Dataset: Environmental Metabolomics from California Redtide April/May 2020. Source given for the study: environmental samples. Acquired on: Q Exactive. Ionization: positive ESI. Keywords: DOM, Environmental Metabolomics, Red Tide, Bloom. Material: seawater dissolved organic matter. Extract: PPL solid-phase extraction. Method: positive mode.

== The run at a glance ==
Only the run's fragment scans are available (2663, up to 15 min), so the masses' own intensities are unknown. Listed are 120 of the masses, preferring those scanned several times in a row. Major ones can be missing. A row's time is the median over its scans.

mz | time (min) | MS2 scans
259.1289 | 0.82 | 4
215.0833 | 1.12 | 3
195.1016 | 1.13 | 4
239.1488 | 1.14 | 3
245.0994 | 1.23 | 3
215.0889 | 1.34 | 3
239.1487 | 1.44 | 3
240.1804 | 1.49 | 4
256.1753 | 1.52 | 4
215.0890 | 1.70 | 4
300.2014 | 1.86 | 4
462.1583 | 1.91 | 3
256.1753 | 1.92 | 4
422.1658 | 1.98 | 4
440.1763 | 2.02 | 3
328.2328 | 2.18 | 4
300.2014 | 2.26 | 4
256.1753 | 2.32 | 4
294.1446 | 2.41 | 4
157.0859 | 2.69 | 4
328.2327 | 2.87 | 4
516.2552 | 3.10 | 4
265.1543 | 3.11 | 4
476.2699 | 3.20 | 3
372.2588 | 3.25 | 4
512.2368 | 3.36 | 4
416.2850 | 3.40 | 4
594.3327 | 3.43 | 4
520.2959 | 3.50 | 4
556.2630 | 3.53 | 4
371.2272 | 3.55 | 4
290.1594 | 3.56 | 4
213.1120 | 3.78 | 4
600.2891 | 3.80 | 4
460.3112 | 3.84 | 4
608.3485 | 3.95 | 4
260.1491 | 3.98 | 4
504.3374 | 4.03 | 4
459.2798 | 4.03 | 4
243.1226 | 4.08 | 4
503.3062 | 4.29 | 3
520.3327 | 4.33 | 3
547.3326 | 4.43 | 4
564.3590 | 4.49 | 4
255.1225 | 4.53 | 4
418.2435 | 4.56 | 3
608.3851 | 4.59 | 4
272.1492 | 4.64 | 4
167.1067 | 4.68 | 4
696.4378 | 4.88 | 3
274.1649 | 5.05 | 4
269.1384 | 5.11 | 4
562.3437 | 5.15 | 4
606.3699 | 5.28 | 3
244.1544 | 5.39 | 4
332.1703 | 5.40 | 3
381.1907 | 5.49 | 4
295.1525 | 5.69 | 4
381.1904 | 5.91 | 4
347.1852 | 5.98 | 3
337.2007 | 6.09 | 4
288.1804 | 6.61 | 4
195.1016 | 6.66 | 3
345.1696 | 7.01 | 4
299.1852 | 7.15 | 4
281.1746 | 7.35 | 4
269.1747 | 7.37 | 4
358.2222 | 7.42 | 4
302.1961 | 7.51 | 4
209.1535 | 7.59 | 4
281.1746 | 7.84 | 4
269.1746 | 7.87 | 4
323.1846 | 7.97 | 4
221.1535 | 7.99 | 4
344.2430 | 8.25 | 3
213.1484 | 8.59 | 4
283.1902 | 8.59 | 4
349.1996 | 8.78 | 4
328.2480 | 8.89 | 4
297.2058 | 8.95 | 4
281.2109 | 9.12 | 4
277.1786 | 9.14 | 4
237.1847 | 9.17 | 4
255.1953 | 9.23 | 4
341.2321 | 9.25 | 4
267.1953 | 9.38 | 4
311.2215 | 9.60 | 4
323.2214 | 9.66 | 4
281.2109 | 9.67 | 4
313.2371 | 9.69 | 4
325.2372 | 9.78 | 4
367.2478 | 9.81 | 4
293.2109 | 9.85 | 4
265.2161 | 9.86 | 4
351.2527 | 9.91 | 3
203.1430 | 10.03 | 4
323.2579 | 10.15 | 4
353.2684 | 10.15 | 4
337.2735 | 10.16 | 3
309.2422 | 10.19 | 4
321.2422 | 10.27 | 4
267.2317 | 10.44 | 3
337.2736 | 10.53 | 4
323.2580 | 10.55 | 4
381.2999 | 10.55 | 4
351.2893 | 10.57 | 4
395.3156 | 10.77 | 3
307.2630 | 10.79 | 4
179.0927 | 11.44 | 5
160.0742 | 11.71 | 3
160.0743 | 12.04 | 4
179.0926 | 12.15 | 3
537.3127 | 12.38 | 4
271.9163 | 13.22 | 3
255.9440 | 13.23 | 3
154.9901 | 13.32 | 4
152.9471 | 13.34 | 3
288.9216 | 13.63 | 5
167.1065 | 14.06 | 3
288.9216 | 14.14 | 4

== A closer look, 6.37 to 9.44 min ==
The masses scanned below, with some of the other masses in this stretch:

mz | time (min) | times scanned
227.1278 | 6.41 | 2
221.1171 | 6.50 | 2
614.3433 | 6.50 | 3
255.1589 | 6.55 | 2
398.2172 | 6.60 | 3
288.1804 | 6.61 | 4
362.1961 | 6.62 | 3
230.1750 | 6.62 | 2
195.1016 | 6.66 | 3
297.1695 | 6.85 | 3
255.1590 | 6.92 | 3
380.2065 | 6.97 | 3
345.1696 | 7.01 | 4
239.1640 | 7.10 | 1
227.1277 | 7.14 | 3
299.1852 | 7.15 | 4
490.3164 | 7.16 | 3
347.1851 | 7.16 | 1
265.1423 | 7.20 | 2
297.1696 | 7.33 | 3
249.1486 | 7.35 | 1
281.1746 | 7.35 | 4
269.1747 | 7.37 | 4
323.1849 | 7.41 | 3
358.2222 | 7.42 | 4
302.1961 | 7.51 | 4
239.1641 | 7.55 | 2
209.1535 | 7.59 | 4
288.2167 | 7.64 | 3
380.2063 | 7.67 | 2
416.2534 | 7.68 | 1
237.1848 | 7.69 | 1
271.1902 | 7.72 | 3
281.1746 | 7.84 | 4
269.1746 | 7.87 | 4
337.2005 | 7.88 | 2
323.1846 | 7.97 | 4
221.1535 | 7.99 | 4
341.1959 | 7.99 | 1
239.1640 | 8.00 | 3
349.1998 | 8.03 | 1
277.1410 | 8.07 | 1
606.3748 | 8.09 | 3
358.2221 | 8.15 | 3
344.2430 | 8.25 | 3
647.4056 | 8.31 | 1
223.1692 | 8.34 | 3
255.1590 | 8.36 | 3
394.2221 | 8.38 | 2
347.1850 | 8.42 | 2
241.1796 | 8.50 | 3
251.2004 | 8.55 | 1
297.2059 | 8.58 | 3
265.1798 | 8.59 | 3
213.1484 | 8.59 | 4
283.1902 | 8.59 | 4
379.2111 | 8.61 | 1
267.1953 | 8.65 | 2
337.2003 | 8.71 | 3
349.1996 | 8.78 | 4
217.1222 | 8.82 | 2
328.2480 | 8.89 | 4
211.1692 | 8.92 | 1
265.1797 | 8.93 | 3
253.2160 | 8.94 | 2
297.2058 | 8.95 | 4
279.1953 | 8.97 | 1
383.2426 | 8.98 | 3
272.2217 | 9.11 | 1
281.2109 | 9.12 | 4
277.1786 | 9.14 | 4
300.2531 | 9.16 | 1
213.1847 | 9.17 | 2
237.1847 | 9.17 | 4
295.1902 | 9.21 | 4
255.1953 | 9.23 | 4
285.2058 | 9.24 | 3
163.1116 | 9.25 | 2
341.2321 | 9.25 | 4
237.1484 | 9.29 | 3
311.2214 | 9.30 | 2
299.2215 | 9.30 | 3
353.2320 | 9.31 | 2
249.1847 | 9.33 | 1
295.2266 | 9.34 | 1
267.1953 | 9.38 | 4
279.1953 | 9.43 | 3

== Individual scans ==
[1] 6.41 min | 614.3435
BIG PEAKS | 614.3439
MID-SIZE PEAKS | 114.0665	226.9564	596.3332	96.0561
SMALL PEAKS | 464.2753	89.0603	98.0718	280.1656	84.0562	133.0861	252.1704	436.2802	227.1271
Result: By mass alone: 114.0665 C4H8N3O+, 98.0718 C4H8N3+, 96.0561 C4H6N3+, 89.0603 C4H9O2+, 84.0562 C3H6N3+. Often a marker: 89.0603 (polyethylene glycol unit); isomers are possible.

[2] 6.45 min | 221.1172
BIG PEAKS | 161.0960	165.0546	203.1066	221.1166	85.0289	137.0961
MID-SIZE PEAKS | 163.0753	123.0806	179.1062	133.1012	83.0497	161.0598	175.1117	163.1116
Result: Likely formula C13H16O3 ([M+H]+, ion C13H17O3+).
Peak formulas, by exact mass:
- 83.0497: C5H7O+ (C8H10O2 lost)
- 85.0289: C4H5O2+ (C9H12O lost)
- 161.0598: C10H9O2+ (C3H8O lost)
- 161.0960: C11H13O+ (C2H4O2 lost)
- 163.0753: C10H11O2+ (C3H6O lost)
- 163.1116: C11H15O+ (C2H2O2 lost)
- 165.0546: C9H9O3+ (C4H8 lost)
- 175.1117: C12H15O+ (CH2O2 lost)
- 179.1062: C11H15O2+ (C2H2O lost)
- 203.1066: C13H15O2+ (H2O lost)
- 221.1166: C13H17O3+ precursor

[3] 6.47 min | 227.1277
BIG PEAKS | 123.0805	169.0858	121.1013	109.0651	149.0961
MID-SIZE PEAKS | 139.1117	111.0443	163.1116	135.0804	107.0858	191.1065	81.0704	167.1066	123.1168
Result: Likely formula C12H18O4 ([M+H]+, ion C12H19O4+).
Peak formulas, by exact mass:
- 81.0704: C6H9+ (C6H10O4 lost)
- 107.0858: C8H11+ (C4H8O4 lost)
- 109.0651: C7H9O+ (C5H10O3 lost)
- 111.0443: C6H7O2+ (C6H12O2 lost)
- 123.1168: C9H15+ (C3H4O4 lost)
- 139.1117: C9H15O+ (C3H4O3 lost)
- 163.1116: C11H15O+ (CH2O2 + H2O lost)
- 167.1066: C10H15O2+ (C2H4O2 lost)
- 169.0858: C9H13O3+ (C3H6O lost)
- 191.1065: C12H15O2+ (2 H2O lost)

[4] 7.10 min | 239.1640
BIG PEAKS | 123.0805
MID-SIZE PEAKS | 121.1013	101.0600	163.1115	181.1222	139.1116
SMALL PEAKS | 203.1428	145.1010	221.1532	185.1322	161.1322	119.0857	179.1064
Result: Likely formula C14H22O3 ([M+H]+, ion C14H23O3+).
Peak formulas, by exact mass:
- 101.0600: C5H9O2+ (C9H14O lost)
- 139.1116: C9H15O+ (C5H8O2 lost)
- 163.1115: C11H15O+ (C3H8O2 lost)
- 181.1222: C11H17O2+ (C3H6O lost)

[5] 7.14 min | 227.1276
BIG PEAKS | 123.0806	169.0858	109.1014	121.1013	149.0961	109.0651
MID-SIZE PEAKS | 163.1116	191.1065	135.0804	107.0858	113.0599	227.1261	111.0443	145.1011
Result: Likely formula C12H18O4 ([M+H]+, ion C12H19O4+).
Peak formulas, by exact mass:
- 107.0858: C8H11+ (C4H8O4 lost)
- 109.0651: C7H9O+ (C5H10O3 lost)
- 109.1014: C8H13+ (C4H6O4 lost)
- 111.0443: C6H7O2+ (C6H12O2 lost)
- 113.0599: C6H9O2+ (C6H10O2 lost)
- 145.1011: C11H13+
- 163.1116: C11H15O+ (CH2O2 + H2O lost)
- 169.0858: C9H13O3+ (C3H6O lost)
- 191.1065: C12H15O2+ (2 H2O lost)
- 227.1261: C12H19O4+ precursor

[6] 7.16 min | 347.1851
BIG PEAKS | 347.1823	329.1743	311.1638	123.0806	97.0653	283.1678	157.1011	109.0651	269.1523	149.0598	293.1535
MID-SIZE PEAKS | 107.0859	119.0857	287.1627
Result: Losses from the precursor: 3 H2O to 293.1535. By mass alone: 119.0857 C9H11+, 109.0651 C7H9O+, 107.0859 C8H11+, 97.0653 C6H9O+.

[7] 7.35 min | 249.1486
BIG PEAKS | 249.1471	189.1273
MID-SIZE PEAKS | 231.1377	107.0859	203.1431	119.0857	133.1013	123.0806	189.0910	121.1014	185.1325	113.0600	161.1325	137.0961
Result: Losses from the precursor: H2O to 231.1377, CH2O2 to 203.1431, C2H4O2 to 189.1273, CH2O2 + H2O to 185.1325. By mass alone: 161.1325 C12H17+, 119.0857 C9H11+, 113.0600 C6H9O2+, 107.0859 C8H11+.

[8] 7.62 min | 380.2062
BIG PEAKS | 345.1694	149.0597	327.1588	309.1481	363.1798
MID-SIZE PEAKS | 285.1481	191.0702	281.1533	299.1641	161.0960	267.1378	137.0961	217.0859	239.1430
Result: Likely formula C20H26O6 ([M+NH4]+, ion C20H30NO6+).

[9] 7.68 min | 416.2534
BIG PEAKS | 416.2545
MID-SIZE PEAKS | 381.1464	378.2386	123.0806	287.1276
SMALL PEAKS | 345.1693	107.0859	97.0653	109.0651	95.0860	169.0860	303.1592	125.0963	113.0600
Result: By mass alone: 125.0963 C8H13O+, 113.0600 C6H9O2+, 109.0651 C7H9O+, 107.0859 C8H11+, 97.0653 C6H9O+, 95.0860 C7H11+.

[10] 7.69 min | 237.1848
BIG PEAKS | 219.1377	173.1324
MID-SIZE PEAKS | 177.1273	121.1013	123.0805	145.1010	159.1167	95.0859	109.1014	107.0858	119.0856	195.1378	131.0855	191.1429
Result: Likely formula C15H24O2 ([M+H]+, ion C15H25O2+).
Peak formulas, by exact mass:
- 95.0859: C7H11+ (C8H14O2 lost)
- 107.0858: C8H11+ (C7H14O2 lost)
- 109.1014: C8H13+ (C7H12O2 lost)
- 119.0856: C9H11+ (C6H14O2 lost)
- 159.1167: C12H15+
- 173.1324: C13H17+
- 177.1273: C12H17O+ (C3H8O lost)
- 191.1429: C13H19O+ (C2H6O lost)
- 195.1378: C12H19O2+ (C3H6 lost)

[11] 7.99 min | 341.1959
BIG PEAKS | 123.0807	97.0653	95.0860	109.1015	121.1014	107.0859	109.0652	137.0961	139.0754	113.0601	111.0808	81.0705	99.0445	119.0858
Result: Tentative composition C18H29O6+.
Peak formulas, by exact mass:
- 81.0705: C6H9+
- 95.0860: C7H11+
- 97.0653: C6H9O+
- 99.0445: C5H7O2+
- 107.0859: C8H11+
- 109.0652: C7H9O+
- 109.1015: C8H13+
- 111.0808: C7H11O+
- 113.0601: C6H9O2+
- 119.0858: C9H11+
- 139.0754: C8H11O2+

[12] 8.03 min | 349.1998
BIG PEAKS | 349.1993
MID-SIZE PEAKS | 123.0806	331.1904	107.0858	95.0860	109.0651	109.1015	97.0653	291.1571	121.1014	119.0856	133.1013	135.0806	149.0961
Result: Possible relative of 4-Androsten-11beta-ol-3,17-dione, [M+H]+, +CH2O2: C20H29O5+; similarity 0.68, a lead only. Candidate ion formulas, none certain: C20H29O5+ 0.82. Assuming C20H29O5+: assigned product ions: 331.1904 C20H27O4+, 119.0856 C9H11+, 109.1015 C8H13+, 109.0651 C7H9O+, 107.0858 C8H11+, 97.0653 C6H9O+, 95.0860 C7H11+. Losses from the precursor: H2O to 331.1904.

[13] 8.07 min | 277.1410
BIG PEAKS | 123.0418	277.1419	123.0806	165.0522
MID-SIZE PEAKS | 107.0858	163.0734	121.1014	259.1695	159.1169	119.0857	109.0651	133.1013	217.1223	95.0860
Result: Likely formula C14H22O4 ([M+Na]+, ion C14H22NaO4+).
Peak formulas, by exact mass:
- 95.0860: C7H11+ (C7H11NaO4 lost)
- 107.0858: C8H11+ (C6H11NaO4 lost)
- 109.0651: C7H9O+ (C7H13NaO3 lost)
- 119.0857: C9H11+ (C5H11NaO4 lost)
- 123.0418: C5H8NaO2+ (C9H14O2 lost)
- 159.1169: C12H15+
- 163.0734: C8H12NaO2+ (C6H10O2 lost)
- 165.0522: C7H10NaO3+ (C7H12O lost)
- 217.1223: C14H17O2+
- 277.1419: C14H22NaO4+ precursor

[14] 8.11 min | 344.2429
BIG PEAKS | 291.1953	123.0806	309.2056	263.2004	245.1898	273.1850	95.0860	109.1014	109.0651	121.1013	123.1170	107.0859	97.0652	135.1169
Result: Likely formula C18H30O5 ([M+NH4]+, ion C18H34NO5+).
Peak formulas, by exact mass:
- 95.0860: C7H11+
- 97.0652: C6H9O+
- 107.0859: C8H11+
- 109.0651: C7H9O+
- 109.1014: C8H13+
- 123.1170: C9H15+
- 245.1898: C17H25O+
- 263.2004: C17H27O2+
- 273.1850: C18H25O2+

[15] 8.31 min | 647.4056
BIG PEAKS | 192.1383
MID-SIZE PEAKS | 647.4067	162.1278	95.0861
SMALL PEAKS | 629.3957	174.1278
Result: Candidate ion formulas, none certain: C39H55N2O6+ 0.73. If right, neutral C39H54N2O6, [M+H]+. Assuming C39H55N2O6+: fragment formulas: 629.3957 C39H53N2O5+, 192.1383 C12H18NO+, 174.1278 C12H16N+, 162.1278 C11H16N+, 95.0861 C7H11+.

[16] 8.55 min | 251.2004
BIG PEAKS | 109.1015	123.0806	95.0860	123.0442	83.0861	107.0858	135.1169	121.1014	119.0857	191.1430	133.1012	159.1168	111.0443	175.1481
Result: Likely formula C16H26O2 ([M+H]+, ion C16H27O2+).
Peak formulas, by exact mass:
- 83.0861: C6H11+ (C10H16O2 lost)
- 95.0860: C7H11+ (C9H16O2 lost)
- 107.0858: C8H11+ (C8H16O2 lost)
- 109.1015: C8H13+ (C8H14O2 lost)
- 111.0443: C6H7O2+ (C10H20 lost)
- 119.0857: C9H11+ (C7H16O2 lost)
- 123.0442: C7H7O2+ (C9H20 lost)
- 175.1481: C13H19+ (C3H8O2 lost)
- 191.1430: C13H19O+ (C3H8O lost)

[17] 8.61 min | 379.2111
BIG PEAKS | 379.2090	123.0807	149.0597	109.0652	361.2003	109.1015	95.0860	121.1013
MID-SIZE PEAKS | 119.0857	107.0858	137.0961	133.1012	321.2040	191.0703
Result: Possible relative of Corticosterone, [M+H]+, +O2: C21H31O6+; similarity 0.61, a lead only. By mass alone: 119.0857 C9H11+, 109.1015 C8H13+, 109.0652 C7H9O+, 107.0858 C8H11+, 95.0860 C7H11+.

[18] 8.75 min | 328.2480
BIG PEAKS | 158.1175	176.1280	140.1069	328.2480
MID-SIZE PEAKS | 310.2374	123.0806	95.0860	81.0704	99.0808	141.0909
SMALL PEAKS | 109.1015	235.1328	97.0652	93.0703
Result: Likely CC(C)CC1NC(=O)CCCCCCCC(C)OC(=O)CC1O or a close isomer (C18H33NO4, [M+H]+).
Peak formulas, by exact mass:
- 81.0704: C6H9+
- 95.0860: C7H11+
- 99.0808: C6H11O+
- 140.1069: C8H14NO+ (C10H20O3 lost)
- 141.0909: C8H13O2+ (C10H21NO2 lost)
- 158.1175: C8H16NO2+ (C10H18O2 lost)
- 176.1280: C8H18NO3+ (C10H16O lost)
- 328.2480: C18H34NO4+ precursor
Chance of each structure for C18H33NO4 [M+H]+:
- CC(C)CC1NC(=O)CCCCCCCC(C)OC(=O)CC1O 31%
- none of these 69%

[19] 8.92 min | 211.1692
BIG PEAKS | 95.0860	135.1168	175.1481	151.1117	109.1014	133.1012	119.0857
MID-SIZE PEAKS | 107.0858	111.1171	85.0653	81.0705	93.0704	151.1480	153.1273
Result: Likely formula C13H22O2 ([M+H]+, ion C13H23O2+).
Peak formulas, by exact mass:
- 81.0705: C6H9+ (C7H14O2 lost)
- 85.0653: C5H9O+ (C8H14O lost)
- 93.0704: C7H9+ (C6H14O2 lost)
- 95.0860: C7H11+ (C6H12O2 lost)
- 107.0858: C8H11+ (C5H12O2 lost)
- 109.1014: C8H13+ (C5H10O2 lost)
- 111.1171: C8H15+ (C5H8O2 lost)
- 151.1117: C10H15O+ (C3H8O lost)
- 151.1480: C11H19+ (C2H4O2 lost)
- 153.1273: C10H17O+ (C3H6O lost)
- 175.1481: C13H19+ (2 H2O lost)

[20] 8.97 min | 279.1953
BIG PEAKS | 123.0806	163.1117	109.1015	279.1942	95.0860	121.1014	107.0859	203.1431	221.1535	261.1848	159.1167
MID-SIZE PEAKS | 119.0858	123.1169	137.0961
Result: Losses from the precursor: H2O to 261.1848. By mass alone: 123.1169 C9H15+, 119.0858 C9H11+, 109.1015 C8H13+, 107.0859 C8H11+, 95.0860 C7H11+.

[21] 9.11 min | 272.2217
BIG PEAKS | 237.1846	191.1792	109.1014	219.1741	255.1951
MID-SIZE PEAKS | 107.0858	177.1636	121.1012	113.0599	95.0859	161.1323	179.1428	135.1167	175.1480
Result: Likely formula C15H26O3 ([M+NH4]+, ion C15H30NO3+).
Peak formulas, by exact mass:
- 95.0859: C7H11+ (C8H19NO3 lost)
- 107.0858: C8H11+
- 109.1014: C8H13+ (C7H17NO3 lost)
- 113.0599: C6H9O2+ (C9H21NO lost)
- 161.1323: C12H17+
- 175.1480: C13H19+
- 177.1636: C13H21+
- 179.1428: C12H19O+
- 191.1792: C14H23+
- 219.1741: C15H23O+ (2 H2O + NH3 lost)

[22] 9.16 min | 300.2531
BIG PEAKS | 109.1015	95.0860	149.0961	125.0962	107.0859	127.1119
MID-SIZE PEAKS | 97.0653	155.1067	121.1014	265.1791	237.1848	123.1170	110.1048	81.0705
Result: Likely formula C17H30O3 ([M+NH4]+, ion C17H34NO3+).
Peak formulas, by exact mass:
- 81.0705: C6H9+
- 95.0860: C7H11+
- 97.0653: C6H9O+
- 107.0859: C8H11+
- 109.1015: C8H13+ (C9H21NO3 lost)
- 123.1170: C9H15+ (C8H19NO3 lost)
- 125.0962: C8H13O+ (C9H21NO2 lost)
- 127.1119: C8H15O+ (C9H19NO2 lost)
- 155.1067: C9H15O2+ (C8H19NO lost)
- 237.1848: C15H25O2+

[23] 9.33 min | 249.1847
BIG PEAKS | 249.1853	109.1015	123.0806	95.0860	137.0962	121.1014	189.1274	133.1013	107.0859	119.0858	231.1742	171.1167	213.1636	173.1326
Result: Ion formula C16H25O2+; adduct and structure open.
Peak formulas, by exact mass:
- 95.0860: C7H11+ (C9H14O2 lost)
- 107.0859: C8H11+ (C8H14O2 lost)
- 109.1015: C8H13+ (C8H12O2 lost)
- 119.0858: C9H11+ (C7H14O2 lost)
- 171.1167: C13H15+
- 173.1326: C13H17+ (C3H8O2 lost)
- 189.1274: C13H17O+ (C3H8O lost)
- 213.1636: C16H21+ (2 H2O lost)
- 231.1742: C16H23O+ (H2O lost)
- 249.1853: C16H25O2+ precursor

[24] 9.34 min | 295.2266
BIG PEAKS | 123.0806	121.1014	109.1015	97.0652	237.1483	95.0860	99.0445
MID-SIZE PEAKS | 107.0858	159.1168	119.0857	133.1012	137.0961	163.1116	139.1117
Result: Ion formula C18H31O3+; adduct and structure open.
Peak formulas, by exact mass:
- 95.0860: C7H11+
- 97.0652: C6H9O+ (C12H22O2 lost)
- 99.0445: C5H7O2+ (C13H24O lost)
- 107.0858: C8H11+ (C10H20O3 lost)
- 109.1015: C8H13+ (C10H18O3 lost)
- 119.0857: C9H11+ (C9H20O3 lost)
- 139.1117: C9H15O+ (C9H16O2 lost)
- 159.1168: C12H15+
- 163.1116: C11H15O+ (C7H16O2 lost)
- 237.1483: C14H21O3+ (C4H10 lost)

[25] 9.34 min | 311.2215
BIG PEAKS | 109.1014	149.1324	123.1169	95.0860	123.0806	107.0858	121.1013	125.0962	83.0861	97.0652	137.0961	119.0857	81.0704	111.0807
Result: Ion formula C18H31O4+; adduct and structure open.
Peak formulas, by exact mass:
- 81.0704: C6H9+
- 83.0861: C6H11+
- 95.0860: C7H11+
- 97.0652: C6H9O+
- 107.0858: C8H11+
- 109.1014: C8H13+
- 111.0807: C7H11O+
- 119.0857: C9H11+ (C9H20O4 lost)
- 123.1169: C9H15+ (C9H16O4 lost)
- 125.0962: C8H13O+ (C10H18O3 lost)
- 149.1324: C11H17+ (C7H14O4 lost)

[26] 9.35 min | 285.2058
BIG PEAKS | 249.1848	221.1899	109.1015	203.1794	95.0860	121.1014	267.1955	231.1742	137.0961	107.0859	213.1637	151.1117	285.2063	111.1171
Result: Ion formula C16H29O4+; adduct and structure open.
Peak formulas, by exact mass:
- 95.0860: C7H11+ (C9H18O4 lost)
- 107.0859: C8H11+ (C8H18O4 lost)
- 109.1015: C8H13+ (C8H16O4 lost)
- 111.1171: C8H15+ (C8H14O4 lost)
- 151.1117: C10H15O+ (C6H14O3 lost)
- 203.1794: C15H23+
- 213.1637: C16H21+
- 221.1899: C15H25O+ (CH2O2 + H2O lost)
- 231.1742: C16H23O+ (3 H2O lost)
- 249.1848: C16H25O2+ (2 H2O lost)
- 267.1955: C16H27O3+ (H2O lost)
- 285.2063: C16H29O4+ precursor

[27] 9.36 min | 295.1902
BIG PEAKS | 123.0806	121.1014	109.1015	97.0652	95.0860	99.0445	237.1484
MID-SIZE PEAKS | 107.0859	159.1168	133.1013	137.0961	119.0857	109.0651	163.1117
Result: Ion formula C17H27O4+; adduct and structure open.
Peak formulas, by exact mass:
- 95.0860: C7H11+
- 97.0652: C6H9O+ (C11H18O3 lost)
- 99.0445: C5H7O2+ (C12H20O2 lost)
- 107.0859: C8H11+ (C9H16O4 lost)
- 109.0651: C7H9O+ (C10H18O3 lost)
- 109.1015: C8H13+ (C9H14O4 lost)
- 119.0857: C9H11+ (C8H16O4 lost)
- 159.1168: C12H15+ (C5H12O4 lost)
- 163.1117: C11H15O+ (C6H12O3 lost)
- 237.1484: C14H21O3+ (C3H6O lost)

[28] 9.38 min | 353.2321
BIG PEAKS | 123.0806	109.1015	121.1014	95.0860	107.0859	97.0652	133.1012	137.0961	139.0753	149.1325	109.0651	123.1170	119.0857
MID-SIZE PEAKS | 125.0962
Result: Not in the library, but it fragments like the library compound (CC1=C(CCC(C)CC(=O)O)C2(C)CCCC(C)(C)C2C(=O)C1) offset by +31.9898 = +O2. 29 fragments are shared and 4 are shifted. So [M+H]+ of C20H32O5. The formula is firmer than the structure.
Peak formulas, by exact mass:
- 95.0860: C7H11+
- 97.0652: C6H9O+
- 107.0859: C8H11+
- 109.0651: C7H9O+
- 109.1015: C8H13+
- 119.0857: C9H11+
- 123.1170: C9H15+
- 139.0753: C8H11O2+
- 149.1325: C11H17+

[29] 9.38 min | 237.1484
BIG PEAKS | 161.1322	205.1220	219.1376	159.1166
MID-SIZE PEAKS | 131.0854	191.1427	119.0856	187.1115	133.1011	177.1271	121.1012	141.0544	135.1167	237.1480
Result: Likely formula C14H20O3 ([M+H]+, ion C14H21O3+).
Peak formulas, by exact mass:
- 119.0856: C9H11+ (C5H10O3 lost)
- 131.0854: C10H11+ (C4H10O3 lost)
- 141.0544: C7H9O3+ (C7H12 lost)
- 159.1166: C12H15+ (C2H6O3 lost)
- 161.1322: C12H17+ (C2H4O3 lost)
- 177.1271: C12H17O+ (C2H4O2 lost)
- 187.1115: C13H15O+
- 191.1427: C13H19O+ (CH2O2 lost)
- 205.1220: C13H17O2+ (CH4O lost)
- 237.1480: C14H21O3+ precursor

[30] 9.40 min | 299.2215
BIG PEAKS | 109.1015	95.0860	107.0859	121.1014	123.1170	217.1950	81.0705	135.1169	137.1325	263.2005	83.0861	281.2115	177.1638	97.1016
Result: Likely formula C17H30O4 ([M+H]+, ion C17H31O4+).
Peak formulas, by exact mass:
- 81.0705: C6H9+
- 83.0861: C6H11+
- 95.0860: C7H11+
- 97.1016: C7H13+
- 107.0859: C8H11+ (C9H20O4 lost)
- 109.1015: C8H13+ (C9H18O4 lost)
- 123.1170: C9H15+ (C8H16O4 lost)
- 137.1325: C10H17+ (C7H14O4 lost)
- 177.1638: C13H21+ (C4H10O4 lost)
- 217.1950: C16H25+
- 263.2005: C17H27O2+ (2 H2O lost)
- 281.2115: C17H29O3+ (H2O lost)

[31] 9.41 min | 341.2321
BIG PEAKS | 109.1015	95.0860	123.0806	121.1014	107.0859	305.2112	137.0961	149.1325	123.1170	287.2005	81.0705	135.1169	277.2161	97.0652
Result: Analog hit: FA 18:2;O3 | [M+H-H2O]+ | delta +30.0106 | +CH2O. (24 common, 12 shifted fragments) That gives C19H33O5+. Treat the relationship as a lead only.
Peak formulas, by exact mass:
- 81.0705: C6H9+
- 95.0860: C7H11+
- 97.0652: C6H9O+
- 107.0859: C8H11+
- 109.1015: C8H13+
- 123.1170: C9H15+
- 149.1325: C11H17+ (C8H16O5 lost)
- 287.2005: C19H27O2+ (3 H2O lost)
- 305.2112: C19H29O3+ (2 H2O lost)

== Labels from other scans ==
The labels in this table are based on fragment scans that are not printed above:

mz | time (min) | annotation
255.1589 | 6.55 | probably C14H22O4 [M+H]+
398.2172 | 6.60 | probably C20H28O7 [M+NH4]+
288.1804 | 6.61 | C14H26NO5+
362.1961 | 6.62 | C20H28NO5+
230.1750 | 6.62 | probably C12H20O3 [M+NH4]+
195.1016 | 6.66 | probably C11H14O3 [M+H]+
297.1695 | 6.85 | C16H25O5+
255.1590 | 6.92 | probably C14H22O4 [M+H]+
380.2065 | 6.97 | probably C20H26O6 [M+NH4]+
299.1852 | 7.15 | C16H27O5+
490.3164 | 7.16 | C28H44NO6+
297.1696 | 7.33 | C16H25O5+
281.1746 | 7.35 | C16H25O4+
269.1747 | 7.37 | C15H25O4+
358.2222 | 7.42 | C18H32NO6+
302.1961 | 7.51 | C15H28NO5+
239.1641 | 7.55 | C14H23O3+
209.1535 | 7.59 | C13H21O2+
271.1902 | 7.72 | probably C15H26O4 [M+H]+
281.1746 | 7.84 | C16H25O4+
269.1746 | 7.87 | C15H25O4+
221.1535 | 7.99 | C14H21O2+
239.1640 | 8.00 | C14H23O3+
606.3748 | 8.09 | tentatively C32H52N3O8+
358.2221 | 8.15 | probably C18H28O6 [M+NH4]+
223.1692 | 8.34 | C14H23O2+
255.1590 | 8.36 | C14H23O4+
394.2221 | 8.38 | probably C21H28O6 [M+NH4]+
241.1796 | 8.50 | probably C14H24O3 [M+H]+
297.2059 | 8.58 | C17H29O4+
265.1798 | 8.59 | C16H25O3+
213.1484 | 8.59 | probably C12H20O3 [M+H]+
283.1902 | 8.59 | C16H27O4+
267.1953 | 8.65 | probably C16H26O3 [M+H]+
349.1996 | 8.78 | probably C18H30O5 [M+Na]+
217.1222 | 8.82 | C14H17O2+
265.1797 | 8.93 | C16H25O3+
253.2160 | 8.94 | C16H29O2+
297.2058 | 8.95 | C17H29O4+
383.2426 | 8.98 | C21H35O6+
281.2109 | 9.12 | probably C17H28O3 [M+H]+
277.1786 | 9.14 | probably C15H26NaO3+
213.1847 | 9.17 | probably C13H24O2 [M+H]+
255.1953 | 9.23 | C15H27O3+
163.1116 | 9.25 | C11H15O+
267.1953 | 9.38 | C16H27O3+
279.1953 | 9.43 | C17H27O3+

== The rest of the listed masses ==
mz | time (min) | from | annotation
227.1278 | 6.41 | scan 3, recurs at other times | probably C12H18O4 [M+H]+ (perhaps background, or a peak's tail)
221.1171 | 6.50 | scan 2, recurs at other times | probably C13H16O3 [M+H]+ (perhaps background, or a peak's tail)
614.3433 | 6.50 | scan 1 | unlabelled
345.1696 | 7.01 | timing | probably [M+H-H2O]+ of the molecule that gives 380.2065 (C20H26O6)
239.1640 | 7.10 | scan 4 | probably C14H22O3 [M+H]+
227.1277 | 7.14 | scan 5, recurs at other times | probably C12H18O4 [M+H]+ (perhaps background, or a peak's tail)
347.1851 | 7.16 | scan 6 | unlabelled
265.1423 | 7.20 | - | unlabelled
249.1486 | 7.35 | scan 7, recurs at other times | unlabelled (perhaps background, or a peak's tail)
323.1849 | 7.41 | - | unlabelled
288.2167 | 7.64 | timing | probably [M+NH4]+ of the molecule that gives 271.1902 (C15H26O4)
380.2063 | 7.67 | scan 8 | probably C20H26O6 [M+NH4]+
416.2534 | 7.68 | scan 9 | unlabelled
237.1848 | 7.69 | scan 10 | probably C15H24O2 [M+H]+
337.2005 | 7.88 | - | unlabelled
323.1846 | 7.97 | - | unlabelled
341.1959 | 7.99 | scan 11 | tentatively C18H29O6+
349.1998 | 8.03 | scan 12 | unlabelled
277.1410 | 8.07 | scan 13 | probably C14H22O4 [M+Na]+
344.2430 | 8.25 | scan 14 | probably C18H30O5 [M+NH4]+
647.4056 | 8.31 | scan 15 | unlabelled
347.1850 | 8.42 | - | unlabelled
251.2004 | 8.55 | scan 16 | probably C16H26O2 [M+H]+
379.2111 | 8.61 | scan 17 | unlabelled
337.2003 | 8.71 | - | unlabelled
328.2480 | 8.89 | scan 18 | likely CC(C)CC1NC(=O)CCCCCCCC(C)OC(=O)CC1O or an isomer, C18H33NO4 [M+H]+
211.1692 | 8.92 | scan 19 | probably C13H22O2 [M+H]+
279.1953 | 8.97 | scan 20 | unlabelled
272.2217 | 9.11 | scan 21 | probably C15H26O3 [M+NH4]+
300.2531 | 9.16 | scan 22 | probably C17H30O3 [M+NH4]+
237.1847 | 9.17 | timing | probably [M+H-H2O]+ of the molecule that gives 272.2217 (C15H26O3)
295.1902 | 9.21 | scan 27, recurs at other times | C17H27O4+ (perhaps background, or a peak's tail)
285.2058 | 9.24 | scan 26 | C16H29O4+
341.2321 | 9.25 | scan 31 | C19H33O5+
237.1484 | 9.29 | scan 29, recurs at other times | probably C14H20O3 [M+H]+ (perhaps background, or a peak's tail)
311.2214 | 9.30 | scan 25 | C18H31O4+
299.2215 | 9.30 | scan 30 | probably C17H30O4 [M+H]+
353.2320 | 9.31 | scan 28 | probably C20H32O5 [M+H]+
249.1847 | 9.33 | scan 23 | C16H25O2+
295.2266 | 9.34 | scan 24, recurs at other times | C18H31O3+ (perhaps background, or a peak's tail)

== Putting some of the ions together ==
- At 6.97 min, 2 masses probably come from one molecule, C20H26O6: 380.2065 [M+NH4]+ and 345.1696 [M+H-H2O]+.
- At 7.72 min, 2 masses probably come from one molecule, C15H26O4: 271.1902 [M+H]+ and 288.2167 [M+NH4]+.
- At 9.11 min, 2 masses probably come from one molecule, C15H26O3: 272.2217 [M+NH4]+ and 237.1847 [M+H-H2O]+.